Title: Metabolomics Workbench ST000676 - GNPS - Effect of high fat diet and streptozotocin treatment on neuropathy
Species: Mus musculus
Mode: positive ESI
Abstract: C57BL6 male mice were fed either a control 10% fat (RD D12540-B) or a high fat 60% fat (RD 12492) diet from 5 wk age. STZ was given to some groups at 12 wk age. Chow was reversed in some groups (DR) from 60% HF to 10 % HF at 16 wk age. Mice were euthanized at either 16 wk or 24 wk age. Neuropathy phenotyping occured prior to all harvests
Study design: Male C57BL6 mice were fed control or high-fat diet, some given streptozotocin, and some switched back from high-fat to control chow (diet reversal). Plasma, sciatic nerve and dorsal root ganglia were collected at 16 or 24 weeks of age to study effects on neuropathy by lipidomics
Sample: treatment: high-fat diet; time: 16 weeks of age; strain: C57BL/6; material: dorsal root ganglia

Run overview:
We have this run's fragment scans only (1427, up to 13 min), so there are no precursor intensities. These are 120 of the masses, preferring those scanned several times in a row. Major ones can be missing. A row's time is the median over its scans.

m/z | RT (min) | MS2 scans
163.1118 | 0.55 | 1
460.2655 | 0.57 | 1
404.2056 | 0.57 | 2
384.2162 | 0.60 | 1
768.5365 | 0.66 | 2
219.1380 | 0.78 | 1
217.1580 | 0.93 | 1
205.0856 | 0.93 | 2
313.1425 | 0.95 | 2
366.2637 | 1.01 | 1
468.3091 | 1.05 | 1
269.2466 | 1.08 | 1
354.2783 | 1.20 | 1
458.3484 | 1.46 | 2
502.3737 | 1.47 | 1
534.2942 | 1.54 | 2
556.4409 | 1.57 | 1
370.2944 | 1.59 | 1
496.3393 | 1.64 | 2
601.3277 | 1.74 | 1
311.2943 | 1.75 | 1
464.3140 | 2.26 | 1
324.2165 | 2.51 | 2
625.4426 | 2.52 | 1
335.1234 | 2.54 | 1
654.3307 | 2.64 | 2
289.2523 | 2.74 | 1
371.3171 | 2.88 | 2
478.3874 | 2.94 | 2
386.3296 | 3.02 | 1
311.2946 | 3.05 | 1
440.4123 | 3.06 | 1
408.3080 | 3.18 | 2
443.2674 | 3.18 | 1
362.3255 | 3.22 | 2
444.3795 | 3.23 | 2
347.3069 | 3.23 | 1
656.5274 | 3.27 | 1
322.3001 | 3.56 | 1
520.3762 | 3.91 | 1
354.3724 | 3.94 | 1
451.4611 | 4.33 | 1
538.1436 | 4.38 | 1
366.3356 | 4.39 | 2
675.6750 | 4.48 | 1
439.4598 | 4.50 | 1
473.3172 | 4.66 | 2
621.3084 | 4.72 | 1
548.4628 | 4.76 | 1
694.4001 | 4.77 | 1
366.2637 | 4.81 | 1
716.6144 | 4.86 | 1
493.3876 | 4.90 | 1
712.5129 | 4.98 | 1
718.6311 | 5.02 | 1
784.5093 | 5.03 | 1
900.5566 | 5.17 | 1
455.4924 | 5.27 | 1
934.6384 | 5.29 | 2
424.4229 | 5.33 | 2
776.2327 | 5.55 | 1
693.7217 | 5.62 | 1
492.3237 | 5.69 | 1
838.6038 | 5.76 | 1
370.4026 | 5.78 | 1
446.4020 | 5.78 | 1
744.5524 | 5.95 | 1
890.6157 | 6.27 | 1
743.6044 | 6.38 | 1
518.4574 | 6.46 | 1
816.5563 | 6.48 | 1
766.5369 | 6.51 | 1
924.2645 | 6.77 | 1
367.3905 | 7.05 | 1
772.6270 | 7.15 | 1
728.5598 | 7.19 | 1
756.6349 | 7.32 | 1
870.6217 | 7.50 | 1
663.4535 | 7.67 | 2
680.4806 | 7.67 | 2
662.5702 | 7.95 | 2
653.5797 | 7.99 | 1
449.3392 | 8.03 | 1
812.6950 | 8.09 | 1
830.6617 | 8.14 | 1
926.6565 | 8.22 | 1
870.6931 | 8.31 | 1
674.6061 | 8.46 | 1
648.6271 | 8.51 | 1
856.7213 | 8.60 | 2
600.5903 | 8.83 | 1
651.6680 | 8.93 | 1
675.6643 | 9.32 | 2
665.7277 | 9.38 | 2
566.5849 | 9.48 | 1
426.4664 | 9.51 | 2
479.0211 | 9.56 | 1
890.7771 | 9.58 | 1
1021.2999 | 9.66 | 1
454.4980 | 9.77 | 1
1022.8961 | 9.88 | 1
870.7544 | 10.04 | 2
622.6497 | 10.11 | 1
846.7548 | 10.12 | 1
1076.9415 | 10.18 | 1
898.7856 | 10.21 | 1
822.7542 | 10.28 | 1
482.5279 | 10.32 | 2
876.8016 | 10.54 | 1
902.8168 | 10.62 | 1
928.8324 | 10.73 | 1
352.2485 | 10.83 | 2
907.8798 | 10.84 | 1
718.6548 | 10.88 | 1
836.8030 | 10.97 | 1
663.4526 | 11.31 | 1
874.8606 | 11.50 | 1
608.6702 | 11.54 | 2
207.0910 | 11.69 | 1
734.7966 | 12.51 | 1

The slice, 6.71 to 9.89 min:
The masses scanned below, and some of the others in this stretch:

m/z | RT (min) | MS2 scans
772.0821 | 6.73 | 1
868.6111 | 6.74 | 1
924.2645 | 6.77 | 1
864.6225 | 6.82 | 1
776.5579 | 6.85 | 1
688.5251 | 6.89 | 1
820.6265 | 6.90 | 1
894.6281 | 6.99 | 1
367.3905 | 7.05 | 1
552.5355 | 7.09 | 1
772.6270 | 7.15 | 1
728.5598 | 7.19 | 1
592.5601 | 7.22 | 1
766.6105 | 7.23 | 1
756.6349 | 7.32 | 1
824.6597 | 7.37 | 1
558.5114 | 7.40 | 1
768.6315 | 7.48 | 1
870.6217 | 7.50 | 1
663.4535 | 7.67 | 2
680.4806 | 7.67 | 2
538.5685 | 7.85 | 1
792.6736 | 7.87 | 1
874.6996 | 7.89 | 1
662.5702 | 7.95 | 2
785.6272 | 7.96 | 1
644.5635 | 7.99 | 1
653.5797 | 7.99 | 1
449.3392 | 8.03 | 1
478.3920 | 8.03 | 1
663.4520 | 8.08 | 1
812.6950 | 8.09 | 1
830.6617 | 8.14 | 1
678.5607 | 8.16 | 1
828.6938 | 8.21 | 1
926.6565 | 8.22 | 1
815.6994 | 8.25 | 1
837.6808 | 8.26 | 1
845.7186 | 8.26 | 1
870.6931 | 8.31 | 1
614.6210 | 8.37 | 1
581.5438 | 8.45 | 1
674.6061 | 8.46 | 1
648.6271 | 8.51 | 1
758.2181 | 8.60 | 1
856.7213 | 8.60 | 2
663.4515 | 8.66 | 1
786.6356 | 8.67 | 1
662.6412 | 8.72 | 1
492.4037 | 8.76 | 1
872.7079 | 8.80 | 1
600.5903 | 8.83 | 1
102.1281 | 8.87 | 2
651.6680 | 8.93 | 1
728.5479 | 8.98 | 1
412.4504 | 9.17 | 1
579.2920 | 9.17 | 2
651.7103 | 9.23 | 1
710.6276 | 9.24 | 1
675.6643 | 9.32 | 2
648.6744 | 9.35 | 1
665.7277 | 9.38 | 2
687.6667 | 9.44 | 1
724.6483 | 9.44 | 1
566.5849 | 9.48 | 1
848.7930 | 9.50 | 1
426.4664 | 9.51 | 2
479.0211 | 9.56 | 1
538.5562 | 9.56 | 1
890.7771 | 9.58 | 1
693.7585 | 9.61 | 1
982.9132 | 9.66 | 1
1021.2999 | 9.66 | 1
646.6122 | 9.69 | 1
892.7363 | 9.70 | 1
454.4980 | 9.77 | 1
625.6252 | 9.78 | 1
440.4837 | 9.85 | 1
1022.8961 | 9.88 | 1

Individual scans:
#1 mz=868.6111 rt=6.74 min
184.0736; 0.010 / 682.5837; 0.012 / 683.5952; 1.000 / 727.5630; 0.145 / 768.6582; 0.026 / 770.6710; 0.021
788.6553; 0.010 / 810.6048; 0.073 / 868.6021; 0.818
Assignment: Ion formula probably C48H87NO10P+. This scan alone may not settle the call. Confidence 0.54.
Fragment ions: 868.6021: precursor | 727.5630: C42H80O7P+ | 683.5952: C45H79O4+

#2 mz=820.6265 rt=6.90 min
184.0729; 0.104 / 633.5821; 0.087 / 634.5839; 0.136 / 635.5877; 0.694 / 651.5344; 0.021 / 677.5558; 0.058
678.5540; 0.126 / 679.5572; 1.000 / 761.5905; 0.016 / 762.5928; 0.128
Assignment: Likely the lipid PC O-40:6 (C48H86NO7P, [M+H]+). This scan alone may not settle the call. Confidence 0.71.
Fragment ions: 762.5928: C46H83O6P+• | 633.5821: C41H77O4+ | 184.0729: C5H15NO4P+

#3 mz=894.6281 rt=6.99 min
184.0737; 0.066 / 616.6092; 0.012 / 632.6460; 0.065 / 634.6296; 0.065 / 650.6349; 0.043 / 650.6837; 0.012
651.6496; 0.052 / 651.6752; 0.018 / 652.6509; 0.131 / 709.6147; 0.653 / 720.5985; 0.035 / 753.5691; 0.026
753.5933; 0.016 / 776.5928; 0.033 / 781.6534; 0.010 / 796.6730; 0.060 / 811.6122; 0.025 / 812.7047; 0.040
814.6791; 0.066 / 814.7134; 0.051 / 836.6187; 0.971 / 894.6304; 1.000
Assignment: Ion formula probably C49H94KNO8P+. This ion alone may not settle the call.

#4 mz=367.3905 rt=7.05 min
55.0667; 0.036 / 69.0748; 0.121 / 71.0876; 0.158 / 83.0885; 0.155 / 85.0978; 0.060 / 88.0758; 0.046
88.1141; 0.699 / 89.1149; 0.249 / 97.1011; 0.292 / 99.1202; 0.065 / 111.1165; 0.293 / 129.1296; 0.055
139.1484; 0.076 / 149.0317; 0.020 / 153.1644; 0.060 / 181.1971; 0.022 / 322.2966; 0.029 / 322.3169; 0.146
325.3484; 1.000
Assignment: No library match. No formula scored well. Small ions: 153.1644 C11H21+, 139.1484 C10H19+, 111.1165 C8H15+, 97.1011 C7H13+.

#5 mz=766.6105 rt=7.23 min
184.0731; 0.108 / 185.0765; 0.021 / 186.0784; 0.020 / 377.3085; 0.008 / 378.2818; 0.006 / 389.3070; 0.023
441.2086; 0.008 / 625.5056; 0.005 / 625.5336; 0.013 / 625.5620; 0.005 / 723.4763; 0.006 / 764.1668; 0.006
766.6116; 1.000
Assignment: Ion formula probably C43H86NNaO6P+. This ion alone may not settle the call. Confidence 0.62.
Fragment ions: 766.6116: precursor | 389.3070: C25H41O3+

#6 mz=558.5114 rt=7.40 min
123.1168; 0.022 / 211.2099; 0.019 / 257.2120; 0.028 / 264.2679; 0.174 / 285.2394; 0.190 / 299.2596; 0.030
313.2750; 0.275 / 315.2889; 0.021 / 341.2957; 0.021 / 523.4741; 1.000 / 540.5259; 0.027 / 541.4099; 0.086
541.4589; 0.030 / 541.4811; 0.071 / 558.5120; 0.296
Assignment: Ion formula probably C33H68NO5+.
Fragment ions: 558.5120: precursor | 541.4811: C33H65O5+ | 523.4741: C33H63O4+ | 313.2750: C19H37O3+ | 264.2679: C18H34N+

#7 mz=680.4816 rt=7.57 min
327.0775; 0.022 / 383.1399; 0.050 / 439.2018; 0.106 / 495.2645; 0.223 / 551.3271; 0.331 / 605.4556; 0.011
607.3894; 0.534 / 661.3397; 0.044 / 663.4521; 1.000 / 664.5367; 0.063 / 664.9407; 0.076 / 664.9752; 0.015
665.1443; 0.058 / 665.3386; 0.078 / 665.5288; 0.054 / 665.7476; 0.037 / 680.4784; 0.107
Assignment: [M+NH4]+ of C42H63O4P; best candidate, uncertain: Tris(2,4-di-tert-butylphenyl)phosphate, CC(C)(C)c1ccc(OP(=O)(Oc2ccc(C(C)(C)C)cc2C(C)(C)C)Oc2ccc(C(C)(C)C)cc2C(C)(C)C)c(C(C)(C)C)c1. Confidence 0.60. Likely class: Organic phosphoric acids and derivatives.
Ranked candidates for C42H63O4P [M+NH4]+: Tris(2,4-di-tert-butylphenyl)phosphate, CC(C)(C)c1ccc(OP(=O)(Oc2ccc(C(C)(C)C)cc2C(C)(C)C)Oc2ccc(C(C)(C)C)cc2C(C)(C)C)c(C(C)(C)C)c1: 0.60 | tris(3,5-ditert-butylphenyl) phosphate, CC(C)(C)c1cc(OP(=O)(Oc2cc(C(C)(C)C)cc(C(C)(C)C)c2)Oc2cc(C(C)(C)C)cc(C(C)(C)C)c2)cc(C(C)(C)C)c1: 0.04 | none of these: 0.36
Fragment ions: 680.4784: precursor | 663.4521: C42H64O4P+ | 607.3894: C38H56O4P+ | 551.3271: C34H48O4P+ | 495.2645: C30H40O4P+ | 439.2018: C26H32O4P+ | 383.1399: C22H24O4P+

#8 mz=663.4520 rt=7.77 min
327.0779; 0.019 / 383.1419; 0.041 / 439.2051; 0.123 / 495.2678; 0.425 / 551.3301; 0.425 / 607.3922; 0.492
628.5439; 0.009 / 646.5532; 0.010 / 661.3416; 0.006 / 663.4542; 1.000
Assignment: Comes out with scan 7, and the two masses fit one molecule, C42H63O4P, as [M+NH4]+ there and [M+H]+ here. Putatively Tris(2,4-di-tert-butylphenyl)phosphate (C42H63O4P, [M+H]+): CC(C)(C)c1ccc(OP(=O)(Oc2ccc(C(C)(C)C)cc2C(C)(C)C)Oc2ccc(C(C)(C)C)cc2C(C)(C)C)c(C(C)(C)C)c1. Belongs to Organic acids and derivatives > Organic phosphoric acids and derivatives.
Fragment ions: 663.4542: precursor | 607.3922: C38H56O4P+ | 551.3301: C34H48O4P+ | 495.2678: C30H40O4P+ | 439.2051: C26H32O4P+ | 383.1419: C22H24O4P+

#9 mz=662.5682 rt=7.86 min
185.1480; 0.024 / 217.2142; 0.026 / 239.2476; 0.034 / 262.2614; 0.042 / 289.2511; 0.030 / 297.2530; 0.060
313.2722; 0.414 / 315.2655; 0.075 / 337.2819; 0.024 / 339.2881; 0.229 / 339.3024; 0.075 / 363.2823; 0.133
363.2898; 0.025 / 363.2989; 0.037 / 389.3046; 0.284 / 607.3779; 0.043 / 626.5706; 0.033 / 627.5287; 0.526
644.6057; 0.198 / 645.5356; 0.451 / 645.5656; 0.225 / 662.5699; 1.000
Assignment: Ion formula probably C41H76NO5+. This scan alone may not settle the call.

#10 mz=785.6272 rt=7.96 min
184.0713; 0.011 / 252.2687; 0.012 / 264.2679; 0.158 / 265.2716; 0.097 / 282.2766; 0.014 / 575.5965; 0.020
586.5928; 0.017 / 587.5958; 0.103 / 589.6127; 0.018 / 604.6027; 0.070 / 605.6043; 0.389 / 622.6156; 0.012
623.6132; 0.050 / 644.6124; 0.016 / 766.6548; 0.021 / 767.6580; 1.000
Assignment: Ion formula probably C47H86NaO7+. This ion alone may not settle the call. Much of the strong signal is not assigned to this ion.

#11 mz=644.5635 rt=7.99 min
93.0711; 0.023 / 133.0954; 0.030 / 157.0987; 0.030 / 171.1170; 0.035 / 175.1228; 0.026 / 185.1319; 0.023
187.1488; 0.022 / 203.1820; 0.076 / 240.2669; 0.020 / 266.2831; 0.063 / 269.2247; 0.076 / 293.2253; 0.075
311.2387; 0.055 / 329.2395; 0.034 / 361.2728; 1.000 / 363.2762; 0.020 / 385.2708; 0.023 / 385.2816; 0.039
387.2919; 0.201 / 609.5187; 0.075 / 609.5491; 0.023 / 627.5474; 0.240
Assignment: Ion formula probably C41H74NO4+.
Fragment ions: 387.2919: C25H39O3+ | 361.2728: C23H37O3+ | 311.2387: C22H31O+ | 293.2253: C22H29+ | 266.2831: C18H36N+

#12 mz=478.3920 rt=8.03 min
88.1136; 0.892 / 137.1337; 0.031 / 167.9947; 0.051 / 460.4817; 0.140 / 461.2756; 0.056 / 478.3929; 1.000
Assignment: Ion formula probably C29H52NO4+. This scan alone may not settle the call.

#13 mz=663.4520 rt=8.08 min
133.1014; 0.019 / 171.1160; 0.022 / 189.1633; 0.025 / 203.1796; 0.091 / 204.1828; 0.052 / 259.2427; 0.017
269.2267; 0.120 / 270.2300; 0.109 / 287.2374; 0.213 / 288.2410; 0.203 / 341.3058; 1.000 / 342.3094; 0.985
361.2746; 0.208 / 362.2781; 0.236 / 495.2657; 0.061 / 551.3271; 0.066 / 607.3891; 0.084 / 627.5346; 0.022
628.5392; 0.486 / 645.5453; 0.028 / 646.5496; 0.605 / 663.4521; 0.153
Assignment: Ion formula probably C42H64O4P+.

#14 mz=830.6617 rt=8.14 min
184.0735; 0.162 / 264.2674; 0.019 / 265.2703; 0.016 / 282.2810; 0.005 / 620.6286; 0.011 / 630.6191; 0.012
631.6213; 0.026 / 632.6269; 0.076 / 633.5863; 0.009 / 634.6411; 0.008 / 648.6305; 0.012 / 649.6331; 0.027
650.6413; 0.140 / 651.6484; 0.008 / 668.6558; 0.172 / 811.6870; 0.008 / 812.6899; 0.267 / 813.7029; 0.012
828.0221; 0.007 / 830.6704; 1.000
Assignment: Level 3: PC 39:1 | C47H92NO8P | [M+H]+.
Fragment ions: 830.6704: precursor | 668.6558: C42H86NO4+ | 650.6413: C42H84NO3+ | 648.6305: C42H82NO3+ | 631.6213: C46H79+ | 630.6191: C42H80NO2+ | 264.2674: C18H34N+ | 184.0735: C5H15NO4P+

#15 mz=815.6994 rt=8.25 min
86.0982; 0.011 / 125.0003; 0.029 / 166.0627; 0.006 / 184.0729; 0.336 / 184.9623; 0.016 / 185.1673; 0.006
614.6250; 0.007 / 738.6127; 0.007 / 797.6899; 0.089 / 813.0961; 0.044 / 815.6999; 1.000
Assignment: [M+H]+ of SM 42:1;O2, C47H95N2O6P (rule-based lipid annotation).
Fragment ions: 815.6999: precursor | 797.6899: C47H94N2O5P+ | 184.0729: C5H15NO4P+ | 125.0003: C2H6O4P+

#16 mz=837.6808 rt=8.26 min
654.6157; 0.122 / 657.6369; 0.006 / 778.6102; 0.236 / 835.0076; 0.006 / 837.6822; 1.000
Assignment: Elutes with scan 15, and together they fit one molecule, C47H95N2O6P, as [M+H]+ there and [M+Na]+ here. So this ion is probably C47H95N2NaO6P+.
Fragment ions: 837.6822: precursor | 778.6102: C44H86NNaO6P+

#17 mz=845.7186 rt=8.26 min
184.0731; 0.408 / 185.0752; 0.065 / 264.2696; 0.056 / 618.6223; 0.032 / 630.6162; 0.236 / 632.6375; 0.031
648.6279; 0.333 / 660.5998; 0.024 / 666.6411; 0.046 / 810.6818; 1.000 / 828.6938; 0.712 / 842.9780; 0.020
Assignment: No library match. No formula scored well. Losses from the precursor: NH3 to 828.6938, H2O + NH3 to 810.6818.

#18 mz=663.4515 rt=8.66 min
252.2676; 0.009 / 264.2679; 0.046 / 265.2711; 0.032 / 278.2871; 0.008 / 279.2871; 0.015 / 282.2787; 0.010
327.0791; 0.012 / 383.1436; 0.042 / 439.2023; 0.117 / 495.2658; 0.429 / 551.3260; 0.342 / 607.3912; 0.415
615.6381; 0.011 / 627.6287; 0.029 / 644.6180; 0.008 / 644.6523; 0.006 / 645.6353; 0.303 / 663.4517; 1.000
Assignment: [M+H]+ of C42H63O4P; best candidate, uncertain: Tris(2,4-di-tert-butylphenyl)phosphate, CC(C)(C)c1ccc(OP(=O)(Oc2ccc(C(C)(C)C)cc2C(C)(C)C)Oc2ccc(C(C)(C)C)cc2C(C)(C)C)c(C(C)(C)C)c1. Confidence 0.67. Likely class: Organic phosphoric acids and derivatives.
Ranked candidates for C42H63O4P [M+H]+: Tris(2,4-di-tert-butylphenyl)phosphate, CC(C)(C)c1ccc(OP(=O)(Oc2ccc(C(C)(C)C)cc2C(C)(C)C)Oc2ccc(C(C)(C)C)cc2C(C)(C)C)c(C(C)(C)C)c1: 0.67 | tris(3,5-ditert-butylphenyl) phosphate, CC(C)(C)c1cc(OP(=O)(Oc2cc(C(C)(C)C)cc(C(C)(C)C)c2)Oc2cc(C(C)(C)C)cc(C(C)(C)C)c2)cc(C(C)(C)C)c1: 0.04 | none of these: 0.29
Fragment ions: 663.4517: precursor | 607.3912: C38H56O4P+ | 551.3260: C34H48O4P+ | 495.2658: C30H40O4P+ | 439.2023: C26H32O4P+

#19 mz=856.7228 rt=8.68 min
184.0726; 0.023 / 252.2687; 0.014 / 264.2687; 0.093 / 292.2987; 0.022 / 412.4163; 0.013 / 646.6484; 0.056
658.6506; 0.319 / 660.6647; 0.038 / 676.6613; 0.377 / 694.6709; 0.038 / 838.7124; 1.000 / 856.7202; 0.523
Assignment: A weak lead: HexCer 44:1;O3, C50H97NO9, [M+H]+. Confidence 0.50.
Fragment ions: 856.7202: precursor | 838.7124: C50H96NO8+ | 676.6613: C44H86NO3+ | 658.6506: C44H84NO2+ | 646.6484: C43H84NO2+ | 264.2687: C18H34N+

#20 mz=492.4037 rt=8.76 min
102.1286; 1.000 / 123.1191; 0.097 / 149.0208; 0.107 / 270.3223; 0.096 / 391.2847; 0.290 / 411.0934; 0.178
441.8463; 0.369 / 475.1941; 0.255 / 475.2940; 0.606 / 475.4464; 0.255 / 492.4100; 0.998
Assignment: Ion formula probably C30H54NO4+. This scan alone may not settle the call.

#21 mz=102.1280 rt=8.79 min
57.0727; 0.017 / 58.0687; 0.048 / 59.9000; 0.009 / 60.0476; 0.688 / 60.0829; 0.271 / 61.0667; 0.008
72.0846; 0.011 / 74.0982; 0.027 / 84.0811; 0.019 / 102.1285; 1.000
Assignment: Ion formula probably C6H16N+.

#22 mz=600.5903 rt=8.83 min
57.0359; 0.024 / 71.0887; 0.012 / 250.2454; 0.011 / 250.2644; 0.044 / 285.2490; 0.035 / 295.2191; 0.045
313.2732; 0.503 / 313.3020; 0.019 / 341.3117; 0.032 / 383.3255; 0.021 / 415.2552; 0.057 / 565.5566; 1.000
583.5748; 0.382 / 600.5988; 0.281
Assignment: Ion formula probably C37H78NO4+. This ion alone may not settle the call. Confidence 0.63.
Fragment ions: 600.5988: precursor | 565.5566: C37H73O3+ | 313.2732: C19H37O3+

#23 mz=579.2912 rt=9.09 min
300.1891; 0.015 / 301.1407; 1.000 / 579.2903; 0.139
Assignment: Ion formula probably C32H44NaO8+. Confidence 0.82.
Fragment ions: 579.2903: precursor | 301.1407: C16H22NaO4+

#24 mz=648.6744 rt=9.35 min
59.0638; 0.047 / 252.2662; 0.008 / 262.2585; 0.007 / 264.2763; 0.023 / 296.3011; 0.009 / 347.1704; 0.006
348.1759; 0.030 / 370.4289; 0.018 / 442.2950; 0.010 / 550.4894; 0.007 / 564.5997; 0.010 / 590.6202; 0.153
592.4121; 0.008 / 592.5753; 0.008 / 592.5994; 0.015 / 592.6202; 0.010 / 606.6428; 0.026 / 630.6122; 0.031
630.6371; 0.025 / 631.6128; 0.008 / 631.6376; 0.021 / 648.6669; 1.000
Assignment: Likely inorganic or metal-containing ion. This scan alone may not settle the call. Confidence 0.77.

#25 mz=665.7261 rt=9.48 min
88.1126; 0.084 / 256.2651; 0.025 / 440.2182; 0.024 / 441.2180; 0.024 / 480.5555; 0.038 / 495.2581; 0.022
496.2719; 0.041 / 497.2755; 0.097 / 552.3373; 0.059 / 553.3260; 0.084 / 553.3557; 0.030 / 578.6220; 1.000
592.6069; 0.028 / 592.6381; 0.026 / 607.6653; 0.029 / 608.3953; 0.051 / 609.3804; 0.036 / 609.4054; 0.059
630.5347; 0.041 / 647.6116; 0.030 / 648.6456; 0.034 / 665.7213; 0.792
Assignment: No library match. Candidate ion formulas, none certain: C44H93N2O+ 0.14. Small ions: 88.1126 C5H14N+.

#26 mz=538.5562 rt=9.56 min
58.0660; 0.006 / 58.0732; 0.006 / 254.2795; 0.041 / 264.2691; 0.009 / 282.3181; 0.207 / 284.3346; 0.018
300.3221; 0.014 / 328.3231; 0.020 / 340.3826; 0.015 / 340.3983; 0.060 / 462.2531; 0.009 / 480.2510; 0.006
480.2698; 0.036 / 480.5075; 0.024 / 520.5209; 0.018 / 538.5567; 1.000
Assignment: Ion formula probably C35H72NO2+. This scan alone may not settle the call.

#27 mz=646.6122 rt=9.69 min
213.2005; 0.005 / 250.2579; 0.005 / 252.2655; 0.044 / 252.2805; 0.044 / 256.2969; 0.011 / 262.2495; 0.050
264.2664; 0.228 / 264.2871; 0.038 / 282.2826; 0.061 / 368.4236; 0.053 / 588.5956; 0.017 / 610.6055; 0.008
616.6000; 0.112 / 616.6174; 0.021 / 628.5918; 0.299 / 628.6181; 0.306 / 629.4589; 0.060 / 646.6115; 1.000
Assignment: Ion formula C42H80NO3+; adduct and structure open. This scan alone may not settle the call.

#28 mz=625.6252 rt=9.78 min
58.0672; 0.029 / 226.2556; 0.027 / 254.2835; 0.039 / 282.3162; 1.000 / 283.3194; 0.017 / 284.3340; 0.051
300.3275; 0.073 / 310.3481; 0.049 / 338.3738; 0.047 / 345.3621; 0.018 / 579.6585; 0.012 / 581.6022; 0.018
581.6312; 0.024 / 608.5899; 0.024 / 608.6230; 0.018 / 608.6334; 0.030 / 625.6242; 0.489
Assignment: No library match. Candidate ion formulas, none certain: C39H81N2O3+ 0.50.

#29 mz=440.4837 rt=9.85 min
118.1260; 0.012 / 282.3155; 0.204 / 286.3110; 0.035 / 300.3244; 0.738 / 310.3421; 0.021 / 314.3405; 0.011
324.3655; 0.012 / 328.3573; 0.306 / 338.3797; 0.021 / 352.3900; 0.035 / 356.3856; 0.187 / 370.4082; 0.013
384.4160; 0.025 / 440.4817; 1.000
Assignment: Ion formula C29H62NO+; adduct and structure open. This scan alone may not settle the call.

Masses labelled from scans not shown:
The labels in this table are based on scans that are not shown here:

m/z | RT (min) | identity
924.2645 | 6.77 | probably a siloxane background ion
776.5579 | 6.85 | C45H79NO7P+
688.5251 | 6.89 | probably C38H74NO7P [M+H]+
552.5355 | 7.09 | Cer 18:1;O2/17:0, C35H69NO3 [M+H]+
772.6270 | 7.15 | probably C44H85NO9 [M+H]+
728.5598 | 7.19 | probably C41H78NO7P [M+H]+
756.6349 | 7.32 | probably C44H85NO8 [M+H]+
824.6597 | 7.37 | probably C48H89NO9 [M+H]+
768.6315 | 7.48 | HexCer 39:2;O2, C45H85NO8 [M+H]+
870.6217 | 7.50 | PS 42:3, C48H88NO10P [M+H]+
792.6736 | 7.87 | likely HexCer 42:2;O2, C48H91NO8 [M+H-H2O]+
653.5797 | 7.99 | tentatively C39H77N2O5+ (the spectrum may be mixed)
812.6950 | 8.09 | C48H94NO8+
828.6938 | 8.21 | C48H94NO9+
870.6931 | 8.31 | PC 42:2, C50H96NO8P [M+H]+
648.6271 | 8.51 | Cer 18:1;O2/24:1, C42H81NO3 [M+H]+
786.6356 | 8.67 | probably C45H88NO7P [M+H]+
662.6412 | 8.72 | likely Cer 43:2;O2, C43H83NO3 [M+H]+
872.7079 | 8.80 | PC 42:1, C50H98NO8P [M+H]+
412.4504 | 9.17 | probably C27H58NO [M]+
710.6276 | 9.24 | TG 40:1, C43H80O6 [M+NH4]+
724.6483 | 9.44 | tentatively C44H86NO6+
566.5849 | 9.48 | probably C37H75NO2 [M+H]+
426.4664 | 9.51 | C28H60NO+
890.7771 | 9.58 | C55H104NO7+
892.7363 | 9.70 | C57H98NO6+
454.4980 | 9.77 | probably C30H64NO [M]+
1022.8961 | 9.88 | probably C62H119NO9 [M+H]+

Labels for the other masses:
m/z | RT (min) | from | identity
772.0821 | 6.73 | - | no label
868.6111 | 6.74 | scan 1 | tentatively C48H87NO10P+
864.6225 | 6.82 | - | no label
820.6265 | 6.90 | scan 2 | likely PC O-40:6, C48H86NO7P [M+H]+
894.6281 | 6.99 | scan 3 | tentatively C49H94KNO8P+
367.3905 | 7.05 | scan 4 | no label
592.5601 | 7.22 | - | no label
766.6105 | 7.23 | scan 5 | tentatively C43H86NNaO6P+
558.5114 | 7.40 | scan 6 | tentatively C33H68NO5+
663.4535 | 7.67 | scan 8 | putatively Tris(2,4-di-tert-butylphenyl)phosphate, C42H63O4P [M+H]+, usually a lab contaminant
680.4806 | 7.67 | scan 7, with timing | probably [M+NH4]+ of the molecule that gives 663.4535 (putatively Tris(2,4-di-tert-butylphenyl)phosphate), usually a lab contaminant
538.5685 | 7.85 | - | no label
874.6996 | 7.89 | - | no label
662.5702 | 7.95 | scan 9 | tentatively C41H76NO5+
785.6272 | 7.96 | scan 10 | tentatively C47H86NaO7+ (the spectrum may be mixed)
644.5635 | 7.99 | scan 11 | tentatively C41H74NO4+
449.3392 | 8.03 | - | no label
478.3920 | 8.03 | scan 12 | tentatively C29H52NO4+
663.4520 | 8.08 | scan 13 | tentatively C42H64O4P+
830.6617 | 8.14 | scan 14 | PC 39:1, C47H92NO8P [M+H]+
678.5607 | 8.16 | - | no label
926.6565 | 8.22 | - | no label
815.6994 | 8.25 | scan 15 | SM 42:1;O2, C47H95N2O6P [M+H]+
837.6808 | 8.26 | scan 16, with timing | probably [M+Na]+ of the molecule that gives 815.6994 (SM 42:1;O2)
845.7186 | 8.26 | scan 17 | no label
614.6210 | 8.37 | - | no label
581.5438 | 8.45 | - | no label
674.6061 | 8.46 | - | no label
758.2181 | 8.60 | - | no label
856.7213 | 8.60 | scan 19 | tentatively HexCer 44:1;O3, C50H97NO9 [M+H]+
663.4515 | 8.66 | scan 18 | tentatively Tris(2,4-di-tert-butylphenyl)phosphate, C42H63O4P [M+H]+, usually a lab contaminant
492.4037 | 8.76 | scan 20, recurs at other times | tentatively C30H54NO4+ (perhaps background, or a peak's tail)
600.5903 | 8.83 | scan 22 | tentatively C37H78NO4+
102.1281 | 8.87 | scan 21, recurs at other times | tentatively C6H16N+ (perhaps background, or a peak's tail)
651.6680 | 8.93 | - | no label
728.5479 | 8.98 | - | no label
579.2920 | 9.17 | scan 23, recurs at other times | tentatively C32H44NaO8+ (perhaps background, or a peak's tail)
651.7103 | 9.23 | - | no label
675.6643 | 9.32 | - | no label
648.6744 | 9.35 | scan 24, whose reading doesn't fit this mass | no label
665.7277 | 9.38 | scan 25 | no label
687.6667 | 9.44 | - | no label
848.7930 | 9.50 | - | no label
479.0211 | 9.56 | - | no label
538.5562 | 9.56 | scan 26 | tentatively C35H72NO2+
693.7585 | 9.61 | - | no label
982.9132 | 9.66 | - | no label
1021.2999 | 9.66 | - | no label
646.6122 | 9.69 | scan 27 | probably C42H80NO3+
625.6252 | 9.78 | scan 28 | no label
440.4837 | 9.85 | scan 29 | probably C29H62NO+

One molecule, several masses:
- At 7.67 min, 2 masses probably come from one molecule, putatively Tris(2,4-di-tert-butylphenyl)phosphate (C42H63O4P), usually a lab contaminant: 663.4535 [M+H]+ and 680.4806 [M+NH4]+.
- At 8.25 min, 2 masses probably come from one molecule, SM 42:1;O2 (C47H95N2O6P): 815.6994 [M+H]+ and 837.6808 [M+Na]+.